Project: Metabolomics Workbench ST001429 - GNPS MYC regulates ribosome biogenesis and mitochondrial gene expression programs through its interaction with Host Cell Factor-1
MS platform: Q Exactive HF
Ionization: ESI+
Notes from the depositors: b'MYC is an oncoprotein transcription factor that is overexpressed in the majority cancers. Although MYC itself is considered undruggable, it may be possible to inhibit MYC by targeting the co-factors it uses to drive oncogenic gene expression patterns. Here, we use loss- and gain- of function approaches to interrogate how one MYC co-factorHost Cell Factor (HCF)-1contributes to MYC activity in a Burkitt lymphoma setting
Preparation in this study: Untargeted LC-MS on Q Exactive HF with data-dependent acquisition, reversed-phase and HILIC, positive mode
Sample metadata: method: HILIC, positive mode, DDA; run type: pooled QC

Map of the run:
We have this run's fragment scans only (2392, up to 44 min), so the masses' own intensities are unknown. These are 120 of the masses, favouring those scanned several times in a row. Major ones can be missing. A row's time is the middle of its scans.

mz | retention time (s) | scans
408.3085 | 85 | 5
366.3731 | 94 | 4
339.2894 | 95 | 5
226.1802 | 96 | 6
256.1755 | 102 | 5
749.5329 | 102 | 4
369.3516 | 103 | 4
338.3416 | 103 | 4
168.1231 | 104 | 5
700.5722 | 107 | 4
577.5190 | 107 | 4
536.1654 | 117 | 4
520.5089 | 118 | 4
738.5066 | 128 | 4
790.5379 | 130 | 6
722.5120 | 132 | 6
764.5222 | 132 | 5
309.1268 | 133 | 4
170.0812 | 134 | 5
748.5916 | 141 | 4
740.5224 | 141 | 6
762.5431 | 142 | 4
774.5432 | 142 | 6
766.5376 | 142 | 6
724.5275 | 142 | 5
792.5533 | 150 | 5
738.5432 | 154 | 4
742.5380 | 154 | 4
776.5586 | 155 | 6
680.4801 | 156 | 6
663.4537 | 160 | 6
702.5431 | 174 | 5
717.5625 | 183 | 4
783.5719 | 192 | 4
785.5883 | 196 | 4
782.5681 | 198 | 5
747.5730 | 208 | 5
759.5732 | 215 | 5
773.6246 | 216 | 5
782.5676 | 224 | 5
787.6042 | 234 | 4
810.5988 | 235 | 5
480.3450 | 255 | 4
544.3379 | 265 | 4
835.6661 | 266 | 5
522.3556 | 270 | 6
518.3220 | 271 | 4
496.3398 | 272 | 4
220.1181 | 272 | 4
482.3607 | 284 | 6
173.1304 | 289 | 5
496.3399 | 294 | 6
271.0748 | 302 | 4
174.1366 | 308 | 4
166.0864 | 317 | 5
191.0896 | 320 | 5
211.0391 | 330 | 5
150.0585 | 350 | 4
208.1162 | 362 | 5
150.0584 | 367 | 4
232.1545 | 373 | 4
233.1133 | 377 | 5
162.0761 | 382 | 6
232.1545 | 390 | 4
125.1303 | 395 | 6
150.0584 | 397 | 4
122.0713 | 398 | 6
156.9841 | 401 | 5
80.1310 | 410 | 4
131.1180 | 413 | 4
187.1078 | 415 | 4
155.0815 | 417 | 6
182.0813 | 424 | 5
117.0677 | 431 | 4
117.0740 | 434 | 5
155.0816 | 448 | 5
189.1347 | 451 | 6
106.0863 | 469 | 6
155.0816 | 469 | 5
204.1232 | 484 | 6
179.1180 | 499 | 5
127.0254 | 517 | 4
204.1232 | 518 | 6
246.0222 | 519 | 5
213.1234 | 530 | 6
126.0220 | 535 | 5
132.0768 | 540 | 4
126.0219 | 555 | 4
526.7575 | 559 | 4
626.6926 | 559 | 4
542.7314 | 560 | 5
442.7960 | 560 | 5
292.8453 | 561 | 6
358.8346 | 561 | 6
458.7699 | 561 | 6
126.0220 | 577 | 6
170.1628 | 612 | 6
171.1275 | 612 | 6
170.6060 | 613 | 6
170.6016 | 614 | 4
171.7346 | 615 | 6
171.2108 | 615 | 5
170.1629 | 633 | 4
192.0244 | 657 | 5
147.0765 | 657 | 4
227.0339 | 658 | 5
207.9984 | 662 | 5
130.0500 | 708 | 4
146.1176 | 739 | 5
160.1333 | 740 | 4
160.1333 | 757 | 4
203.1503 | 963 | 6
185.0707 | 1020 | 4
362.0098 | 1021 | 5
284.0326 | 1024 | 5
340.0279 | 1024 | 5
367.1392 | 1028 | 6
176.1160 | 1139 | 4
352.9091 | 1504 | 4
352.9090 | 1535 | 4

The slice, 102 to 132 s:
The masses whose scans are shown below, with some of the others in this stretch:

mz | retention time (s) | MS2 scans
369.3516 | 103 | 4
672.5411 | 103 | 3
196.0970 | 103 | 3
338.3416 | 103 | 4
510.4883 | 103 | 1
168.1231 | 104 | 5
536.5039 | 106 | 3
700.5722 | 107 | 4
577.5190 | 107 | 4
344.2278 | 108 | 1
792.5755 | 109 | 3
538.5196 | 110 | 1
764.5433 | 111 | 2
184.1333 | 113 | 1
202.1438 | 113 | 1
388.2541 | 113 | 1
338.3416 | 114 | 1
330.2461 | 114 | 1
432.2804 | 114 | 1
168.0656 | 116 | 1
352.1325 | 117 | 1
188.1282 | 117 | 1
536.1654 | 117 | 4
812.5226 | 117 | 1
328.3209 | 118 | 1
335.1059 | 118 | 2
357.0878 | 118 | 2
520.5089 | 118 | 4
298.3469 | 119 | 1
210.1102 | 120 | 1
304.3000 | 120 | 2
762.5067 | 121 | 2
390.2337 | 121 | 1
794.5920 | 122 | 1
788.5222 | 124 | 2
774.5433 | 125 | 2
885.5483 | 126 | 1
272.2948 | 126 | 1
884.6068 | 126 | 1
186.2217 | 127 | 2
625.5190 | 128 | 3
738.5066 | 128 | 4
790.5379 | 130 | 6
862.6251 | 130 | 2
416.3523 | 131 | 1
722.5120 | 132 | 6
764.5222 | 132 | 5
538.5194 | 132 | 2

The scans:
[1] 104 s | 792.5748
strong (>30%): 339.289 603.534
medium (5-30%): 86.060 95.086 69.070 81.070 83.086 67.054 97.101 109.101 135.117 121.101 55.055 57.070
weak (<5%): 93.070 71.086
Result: Composition C42H83NO10P+; not identified further. Class: Glycerophospholipids.
Assigned peaks: 603.534 C39H71O4+; 339.289 C21H39O3+; 135.117 C10H15+; 121.101 C9H13+; 109.101 C8H13+; 97.101 C7H13+; 95.086 C7H11+; 83.086 C6H11+; 81.070 C6H9+; 69.070 C5H9+; 67.054 C5H7+; 57.070 C4H9+; 55.055 C4H7+

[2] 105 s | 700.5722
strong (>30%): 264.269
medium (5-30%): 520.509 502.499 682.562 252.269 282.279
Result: Fragments are those of a hexosylceramide. Mass fits HexCer 18:1;O2/16:0, C40H77NO8, as [M+H]+.
Assigned peaks: 682.562 C40H76NO7+ (loss of H2O); 520.509 C34H66NO2+; 502.499 C34H64NO+; 282.279 C18H36NO+; 264.269 C18H34N+; 252.269 C17H34N+

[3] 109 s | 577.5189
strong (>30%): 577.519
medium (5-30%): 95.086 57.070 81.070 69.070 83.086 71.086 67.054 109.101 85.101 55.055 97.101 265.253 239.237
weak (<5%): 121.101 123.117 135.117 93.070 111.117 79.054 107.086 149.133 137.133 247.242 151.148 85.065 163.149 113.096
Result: Composition C37H69O4+; not identified further. Class: Glycerolipids.
Assigned peaks: 577.519 C37H69O4+ precursor; 265.253 C18H33O+; 247.242 C18H31+; 239.237 C16H31O+; 151.148 C11H19+; 149.133 C11H17+; 137.133 C10H17+; 135.117 C10H15+; 123.117 C9H15+; 121.101 C9H13+; 111.117 C8H15+; 109.101 C8H13+; 107.086 C8H11+; 97.101 C7H13+; 95.086 C7H11+; 93.070 C7H9+; 85.101 C6H13+; 83.086 C6H11+; 81.070 C6H9+; 79.054 C6H7+; 71.086 C5H11+; 69.070 C5H9+; 67.054 C5H7+; 57.070 C4H9+; 55.055 C4H7+

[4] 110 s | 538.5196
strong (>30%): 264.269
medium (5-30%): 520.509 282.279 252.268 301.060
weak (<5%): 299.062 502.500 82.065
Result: The fragments point to ceramide: Cer 18:1;O2/16:0, C34H67NO3, [M+H]+. Double-bond positions are not determined.
Assigned peaks: 520.509 C34H66NO2+ (loss of H2O); 282.279 C18H36NO+; 264.269 C18H34N+; 252.268 C17H34N+

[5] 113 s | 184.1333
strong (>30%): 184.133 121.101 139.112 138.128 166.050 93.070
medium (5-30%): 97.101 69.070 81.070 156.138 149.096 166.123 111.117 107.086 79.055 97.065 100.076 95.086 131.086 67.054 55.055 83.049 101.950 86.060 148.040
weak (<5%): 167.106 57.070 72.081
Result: Composition C10H18NO2+; not identified further.
Assigned peaks: 184.133 C10H18NO2+ precursor; 167.106 C10H15O2+ (loss of NH3); 166.123 C10H16NO+ (loss of H2O); 156.138 C9H18NO+ (loss of CO); 149.096 C10H13O+ (loss of H2O + NH3); 139.112 C9H15O+ (loss of CH3NO); 138.128 C9H16N+ (loss of CH2O2); 131.086 C10H11+ (loss of 2 H2O + NH3); 121.101 C9H13+ (loss of CH5NO2); 111.117 C8H15+ (loss of C2H3NO2); 107.086 C8H11+ (loss of C2H7NO2); 100.076 C5H10NO+ (loss of C5H8O); 97.101 C7H13+ (loss of C3H5NO2); 97.065 C6H9O+ (loss of C4H9NO); 95.086 C7H11+ (loss of C3H7NO2); 93.070 C7H9+ (loss of C3H9NO2); 86.060 C4H8NO+ (loss of C6H10O); 83.049 C5H7O+; 81.070 C6H9+; 79.055 C6H7+; 72.081 C4H10N+; 69.070 C5H9+; 67.054 C5H7+; 57.070 C4H9+; 55.055 C4H7+

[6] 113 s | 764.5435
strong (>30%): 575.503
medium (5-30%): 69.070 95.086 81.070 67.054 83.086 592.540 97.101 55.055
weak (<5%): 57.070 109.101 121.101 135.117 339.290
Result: [M+NH4]+ of PG 34:2, C40H75O10P (rule-based lipid annotation).
Assigned peaks: 575.503 C37H67O4+; 121.101 C9H13+; 109.101 C8H13+; 97.101 C7H13+; 95.086 C7H11+; 83.086 C6H11+; 81.070 C6H9+; 69.070 C5H9+; 67.054 C5H7+; 57.070 C4H9+; 55.055 C4H7+

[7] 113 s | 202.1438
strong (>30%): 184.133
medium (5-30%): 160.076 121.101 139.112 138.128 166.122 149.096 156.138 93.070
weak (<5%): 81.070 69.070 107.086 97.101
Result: Tentatively 10-amino-10-oxodecanoic acid, NC(=O)CCCCCCCCC(=O)O (C10H19NO3, [M+H]+). Class: Fatty Acyls.
Assigned peaks: 184.133 C10H18NO2+ (loss of H2O); 166.122 C10H16NO+ (loss of 2 H2O); 156.138 C9H18NO+ (loss of CH2O2); 149.096 C10H13O+ (loss of 2 H2O + NH3); 139.112 C9H15O+ (loss of CH5NO2); 138.128 C9H16N+ (loss of CH2O2 + H2O); 121.101 C9H13+; 93.070 C7H9+; 81.070 C6H9+; 69.070 C5H9+
Structure candidates for C10H19NO3 [M+H]+, most likely first: 10-amino-10-oxodecanoic acid, NC(=O)CCCCCCCCC(=O)O 0.60; 8-amino-3,6-dimethyl-8-oxooctanoic acid, CC(CCC(C)CC(=O)O)CC(N)=O 0.08; something else 0.32

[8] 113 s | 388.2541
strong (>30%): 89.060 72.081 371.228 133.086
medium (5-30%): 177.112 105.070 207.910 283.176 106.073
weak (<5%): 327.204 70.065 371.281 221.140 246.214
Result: Composition C16H38NO9+; not identified further. Class: Organooxygen compounds.
Assigned peaks: 371.228 C16H35O9+ (loss of NH3); 283.176 C12H27O7+; 177.112 C8H17O4+; 133.086 C6H13O3+; 105.070 C8H9+; 89.060 C4H9O2+

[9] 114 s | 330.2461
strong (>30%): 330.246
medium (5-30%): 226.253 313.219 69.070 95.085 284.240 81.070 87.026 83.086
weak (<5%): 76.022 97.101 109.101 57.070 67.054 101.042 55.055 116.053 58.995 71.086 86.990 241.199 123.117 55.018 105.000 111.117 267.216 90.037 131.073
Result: Ion C18H36NO2S+, likely [M+H]+ of C18H35NO2S; structure open. Class: Carboxylic acids and derivatives.
Assigned peaks: 330.246 C18H36NO2S+ precursor; 313.219 C18H33O2S+ (loss of NH3); 284.240 C17H34NS+ (loss of CH2O2); 241.199 C15H29S+ (loss of C3H7NO2); 226.253 C15H32N+; 123.117 C9H15+; 116.053 C5H10NS+; 111.117 C8H15+; 109.101 C8H13+; 105.000 C3H5O2S+; 101.042 C5H9S+; 97.101 C7H13+; 95.085 C7H11+; 90.037 C3H8NS+; 87.026 C4H7S+; 86.990 C3H3OS+; 83.086 C6H11+; 81.070 C6H9+; 76.022 C2H6NS+; 71.086 C5H11+; 69.070 C5H9+; 67.054 C5H7+; 58.995 C2H3S+; 57.070 C4H9+; 55.055 C4H7+; 55.018 C3H3O+
Structure candidates for C18H35NO2S [M+H]+, most likely first: CCCCCCCCCCCCCCC1NC(C(=O)O)CS1 (in silico) 0.21; something else 0.79

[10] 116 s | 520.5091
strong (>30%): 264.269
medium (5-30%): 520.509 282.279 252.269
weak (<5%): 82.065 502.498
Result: Composition C34H66NO2+; not identified further. Class: Sphingolipids.
Assigned peaks: 520.509 C34H66NO2+ precursor; 282.279 C18H36NO+; 264.269 C18H34N+; 252.269 C17H34N+

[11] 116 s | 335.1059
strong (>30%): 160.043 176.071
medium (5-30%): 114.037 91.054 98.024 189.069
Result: C16H18N2O4S, seen as [M+H]+. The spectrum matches Penicillin G, CC1(C)SC2C(NC(=O)Cc3ccccc3)C(=O)N2C1C(=O)O (MSI level 2). Belongs to Carboxylic acids and derivatives.
Assigned peaks: 176.071 C10H10NO2+; 160.043 C6H10NO2S+; 114.037 C5H8NS+; 98.024 C4H4NO2+; 91.054 C7H7+ benzyl/tropylium

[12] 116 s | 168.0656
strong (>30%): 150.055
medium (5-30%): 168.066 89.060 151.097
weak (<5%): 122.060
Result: Ion C8H10NO3+, likely [M+H]+ of C8H9NO3; structure open.
Assigned peaks: 168.066 C8H10NO3+ precursor; 150.055 C8H8NO2+ (loss of H2O)
Structure candidates for C8H9NO3 [M+H]+, most likely first: Pyridoxal, Cc1ncc(CO)c(C=O)c1O 0.32; 3-(5-hydroxy-2-pyridinyl)propanoic acid, O=C(O)CCc1ccc(O)cn1 0.06; 3-(3-hydroxy-2-pyridinyl)propanoic acid, O=C(O)CCc1ncccc1O 0.06; something else 0.56

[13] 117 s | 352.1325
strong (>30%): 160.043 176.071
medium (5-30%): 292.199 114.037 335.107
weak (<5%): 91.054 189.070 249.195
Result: Comes out with scan 11, and the two masses fit one molecule, C16H18N2O4S, as [M+H]+ there and [M+NH4]+ here. Putatively Penicillin G (C16H18N2O4S, [M+NH4]+): OC(=O)C1N2C(=O)C(NC(=O)Cc3ccccc3)C2SC1(C)C. Class: Organic acids and derivatives > Carboxylic acids and derivatives.
Assigned peaks: 176.071 C10H10NO2+; 160.043 C6H10NO2S+; 114.037 C5H8NS+; 91.054 C7H7+ benzyl/tropylium

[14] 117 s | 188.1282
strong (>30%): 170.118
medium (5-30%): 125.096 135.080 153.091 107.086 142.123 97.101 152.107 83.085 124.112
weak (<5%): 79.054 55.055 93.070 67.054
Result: Tentatively 9-amino-9-oxononanoic acid, NC(=O)CCCCCCCC(=O)O (C9H17NO3, [M+H]+). Class: Fatty Acyls.
Assigned peaks: 170.118 C9H16NO2+ (loss of H2O); 153.091 C9H13O2+ (loss of H2O + NH3); 152.107 C9H14NO+ (loss of 2 H2O); 142.123 C8H16NO+ (loss of CH2O2); 135.080 C9H11O+ (loss of 2 H2O + NH3); 125.096 C8H13O+ (loss of CH5NO2); 124.112 C8H14N+ (loss of CH2O2 + H2O); 107.086 C8H11+; 97.101 C7H13+ (loss of C2H5NO3); 83.085 C6H11+; 79.054 C6H7+; 55.055 C4H7+
Structure candidates for C9H17NO3 [M+H]+, most likely first: 9-amino-9-oxononanoic acid, NC(=O)CCCCCCCC(=O)O 0.53; 8-amino-7-oxononanoic acid, CC(N)C(=O)CCCCCC(=O)O 0.07; 8-amino-2-methyl-8-oxooctanoic acid, CC(CCCCCC(N)=O)C(=O)O 0.05; something else 0.35

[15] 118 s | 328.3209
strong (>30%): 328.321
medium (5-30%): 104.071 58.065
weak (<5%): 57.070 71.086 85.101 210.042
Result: Likely carboxymethyl-hexadecyl-dimethylazanium, CCCCCCCCCCCCCCCC[N+](C)(C)CC(=O)[O-] or a close isomer (C20H41NO2, [M+H]+). Class: Carboxylic acids and derivatives.
Assigned peaks: 328.321 C20H42NO2+ precursor; 104.071 C4H10NO2+; 85.101 C6H13+; 71.086 C5H11+; 58.065 C3H8N+; 57.070 C4H9+

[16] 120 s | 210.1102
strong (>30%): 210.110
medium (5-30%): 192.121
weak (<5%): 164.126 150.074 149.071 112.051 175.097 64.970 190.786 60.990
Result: Elutes with scan 14, and the two masses fit one molecule, C9H17NO3, as [M+H]+ there and [M+Na]+ here. So this ion is probably C9H17NNaO3+.

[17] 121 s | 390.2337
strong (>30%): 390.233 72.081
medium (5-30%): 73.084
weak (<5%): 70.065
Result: Tentatively 4-Hydroxytamoxifen, CCC(=C(c1ccc(O)cc1)c1ccc(OCCN(C)C)cc1)c1ccccc1 (C26H29NO2, [M+H]+). Class: Stilbenes. What was isolated is the M+2 isotope of that ion.

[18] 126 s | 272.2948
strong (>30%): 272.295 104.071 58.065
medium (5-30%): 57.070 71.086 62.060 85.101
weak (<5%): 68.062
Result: Ion formula probably C17H38NO+.
Assigned peaks: 272.295 C17H38NO+ precursor; 85.101 C6H13+; 71.086 C5H11+; 62.060 C2H8NO+; 58.065 C3H8N+; 57.070 C4H9+

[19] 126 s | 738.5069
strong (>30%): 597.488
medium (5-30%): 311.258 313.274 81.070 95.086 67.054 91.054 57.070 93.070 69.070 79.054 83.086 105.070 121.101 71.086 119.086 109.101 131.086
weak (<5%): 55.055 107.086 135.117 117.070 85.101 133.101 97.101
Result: Level 3: PE 36:5 | C41H72NO8P | [M+H]+.
Assigned peaks: 597.488 C39H65O4+; 313.274 C19H37O3+; 311.258 C19H35O3+; 131.086 C10H11+; 121.101 C9H13+; 119.086 C9H11+; 109.101 C8H13+; 107.086 C8H11+; 105.070 C8H9+; 95.086 C7H11+; 93.070 C7H9+; 91.054 C7H7+; 83.086 C6H11+; 81.070 C6H9+; 79.054 C6H7+; 71.086 C5H11+; 69.070 C5H9+; 67.054 C5H7+; 57.070 C4H9+; 55.055 C4H7+

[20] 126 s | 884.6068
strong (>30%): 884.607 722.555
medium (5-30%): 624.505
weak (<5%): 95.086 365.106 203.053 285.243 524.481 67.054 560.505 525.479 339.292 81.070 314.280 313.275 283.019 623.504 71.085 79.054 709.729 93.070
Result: Ion C46H87NNaO13+, likely [M+Na]+ of C46H87NO13; structure open. Class: Sphingolipids.
Assigned peaks: 884.607 C46H87NNaO13+ precursor; 722.555 C40H77NNaO8+; 624.505 C33H70NO9+; 560.505 C36H66NO3+; 524.481 C34H63NNaO+; 365.106 C12H22NaO11+; 313.275 C19H37O3+; 285.243 C17H33O3+; 203.053 C6H12NaO6+; 95.086 C7H11+; 81.070 C6H9+; 67.054 C5H7+

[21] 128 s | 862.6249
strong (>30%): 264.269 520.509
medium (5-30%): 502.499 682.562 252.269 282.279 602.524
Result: Comes out with scan 20, and together they fit one molecule, C46H87NO13, as [M+Na]+ there and [M+H]+ here. [M+H]+ of C46H87NO13. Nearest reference: Hex2Cer 18:1;O2/16:0; the fit is partial. Compound class: dihexosylceramide.
Assigned peaks: 682.562 C40H76NO7+; 520.509 C34H66NO2+; 282.279 C18H36NO+; 264.269 C18H34N+; 252.269 C17H34N+

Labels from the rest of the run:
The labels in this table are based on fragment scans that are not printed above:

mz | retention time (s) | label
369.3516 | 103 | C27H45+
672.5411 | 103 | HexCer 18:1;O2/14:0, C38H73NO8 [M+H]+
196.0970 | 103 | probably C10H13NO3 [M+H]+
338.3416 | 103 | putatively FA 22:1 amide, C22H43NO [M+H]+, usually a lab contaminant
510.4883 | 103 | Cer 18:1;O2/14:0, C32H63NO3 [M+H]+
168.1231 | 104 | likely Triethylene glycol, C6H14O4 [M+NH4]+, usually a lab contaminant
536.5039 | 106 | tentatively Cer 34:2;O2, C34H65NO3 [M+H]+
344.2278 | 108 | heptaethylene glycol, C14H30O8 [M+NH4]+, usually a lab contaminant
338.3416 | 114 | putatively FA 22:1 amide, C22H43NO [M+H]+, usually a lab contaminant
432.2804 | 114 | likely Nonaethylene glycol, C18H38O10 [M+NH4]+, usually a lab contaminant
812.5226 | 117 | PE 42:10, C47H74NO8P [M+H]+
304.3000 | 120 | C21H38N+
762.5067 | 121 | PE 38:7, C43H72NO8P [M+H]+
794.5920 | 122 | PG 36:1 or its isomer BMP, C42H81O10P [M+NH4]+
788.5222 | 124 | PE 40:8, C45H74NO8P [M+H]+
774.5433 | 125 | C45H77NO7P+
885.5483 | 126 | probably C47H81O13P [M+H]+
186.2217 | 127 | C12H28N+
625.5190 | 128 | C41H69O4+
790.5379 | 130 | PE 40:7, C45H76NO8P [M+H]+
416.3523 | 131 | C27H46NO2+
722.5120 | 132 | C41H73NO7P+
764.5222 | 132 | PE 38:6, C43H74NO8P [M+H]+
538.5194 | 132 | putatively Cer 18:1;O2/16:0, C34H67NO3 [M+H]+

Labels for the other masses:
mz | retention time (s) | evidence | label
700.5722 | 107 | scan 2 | HexCer 18:1;O2/16:0, C40H77NO8 [M+H]+
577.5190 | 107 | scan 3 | C37H69O4+
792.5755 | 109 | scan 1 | C42H83NO10P+
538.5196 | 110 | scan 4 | Cer 18:1;O2/16:0, C34H67NO3 [M+H]+
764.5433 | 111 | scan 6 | PG 34:2 or its isomer BMP, C40H75O10P [M+NH4]+
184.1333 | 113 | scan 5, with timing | probably [M+H-H2O]+ of the molecule that gives 202.1438 (tentatively 10-amino-10-oxodecanoic acid)
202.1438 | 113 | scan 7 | tentatively 10-amino-10-oxodecanoic acid, C10H19NO3 [M+H]+
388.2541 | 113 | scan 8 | C16H38NO9+
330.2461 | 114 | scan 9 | probably C18H35NO2S [M+H]+
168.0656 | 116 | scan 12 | probably C8H9NO3 [M+H]+
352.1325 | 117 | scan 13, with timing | probably [M+NH4]+ of the molecule that gives 335.1059 (putatively Penicillin G)
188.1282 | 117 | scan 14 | tentatively 9-amino-9-oxononanoic acid, C9H17NO3 [M+H]+
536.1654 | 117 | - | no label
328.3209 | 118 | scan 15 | likely carboxymethyl-hexadecyl-dimethylazanium or an isomer, C20H41NO2 [M+H]+, usually a lab contaminant
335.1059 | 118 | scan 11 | putatively Penicillin G, C16H18N2O4S [M+H]+
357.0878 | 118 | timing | probably [M+Na]+ of the molecule that gives 335.1059 (putatively Penicillin G)
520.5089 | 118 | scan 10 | C34H66NO2+
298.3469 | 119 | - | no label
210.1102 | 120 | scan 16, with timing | probably [M+Na]+ of the molecule that gives 188.1282 (tentatively 9-amino-9-oxononanoic acid)
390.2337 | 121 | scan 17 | perhaps an isotope peak of C26H30NO2+
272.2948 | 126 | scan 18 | tentatively C17H38NO+
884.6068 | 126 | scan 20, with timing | probably [M+Na]+ of the molecule that gives 862.6251 (tentatively Hex2Cer 18:1;O2/16:0 or an isomer)
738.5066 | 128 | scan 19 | PE 36:5, C41H72NO8P [M+H]+
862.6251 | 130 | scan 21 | tentatively Hex2Cer 18:1;O2/16:0 or an isomer, C46H87NO13 [M+H]+

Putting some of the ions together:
- At 113 s, 2 masses probably come from one molecule, tentatively 10-amino-10-oxodecanoic acid (C10H19NO3): 202.1438 [M+H]+ and 184.1333 [M+H-H2O]+.
- At 117 s, 2 masses probably come from one molecule, tentatively 9-amino-9-oxononanoic acid (C9H17NO3): 188.1282 [M+H]+ and 210.1102 [M+Na]+.
- At 118 s, 3 masses probably come from one molecule, putatively Penicillin G (C16H18N2O4S): 335.1059 [M+H]+, 357.0878 [M+Na]+ and 352.1325 [M+NH4]+.
- At 130 s, 2 masses probably come from one molecule, tentatively Hex2Cer 18:1;O2/16:0 or an isomer (C46H87NO13): 862.6251 [M+H]+ and 884.6068 [M+Na]+.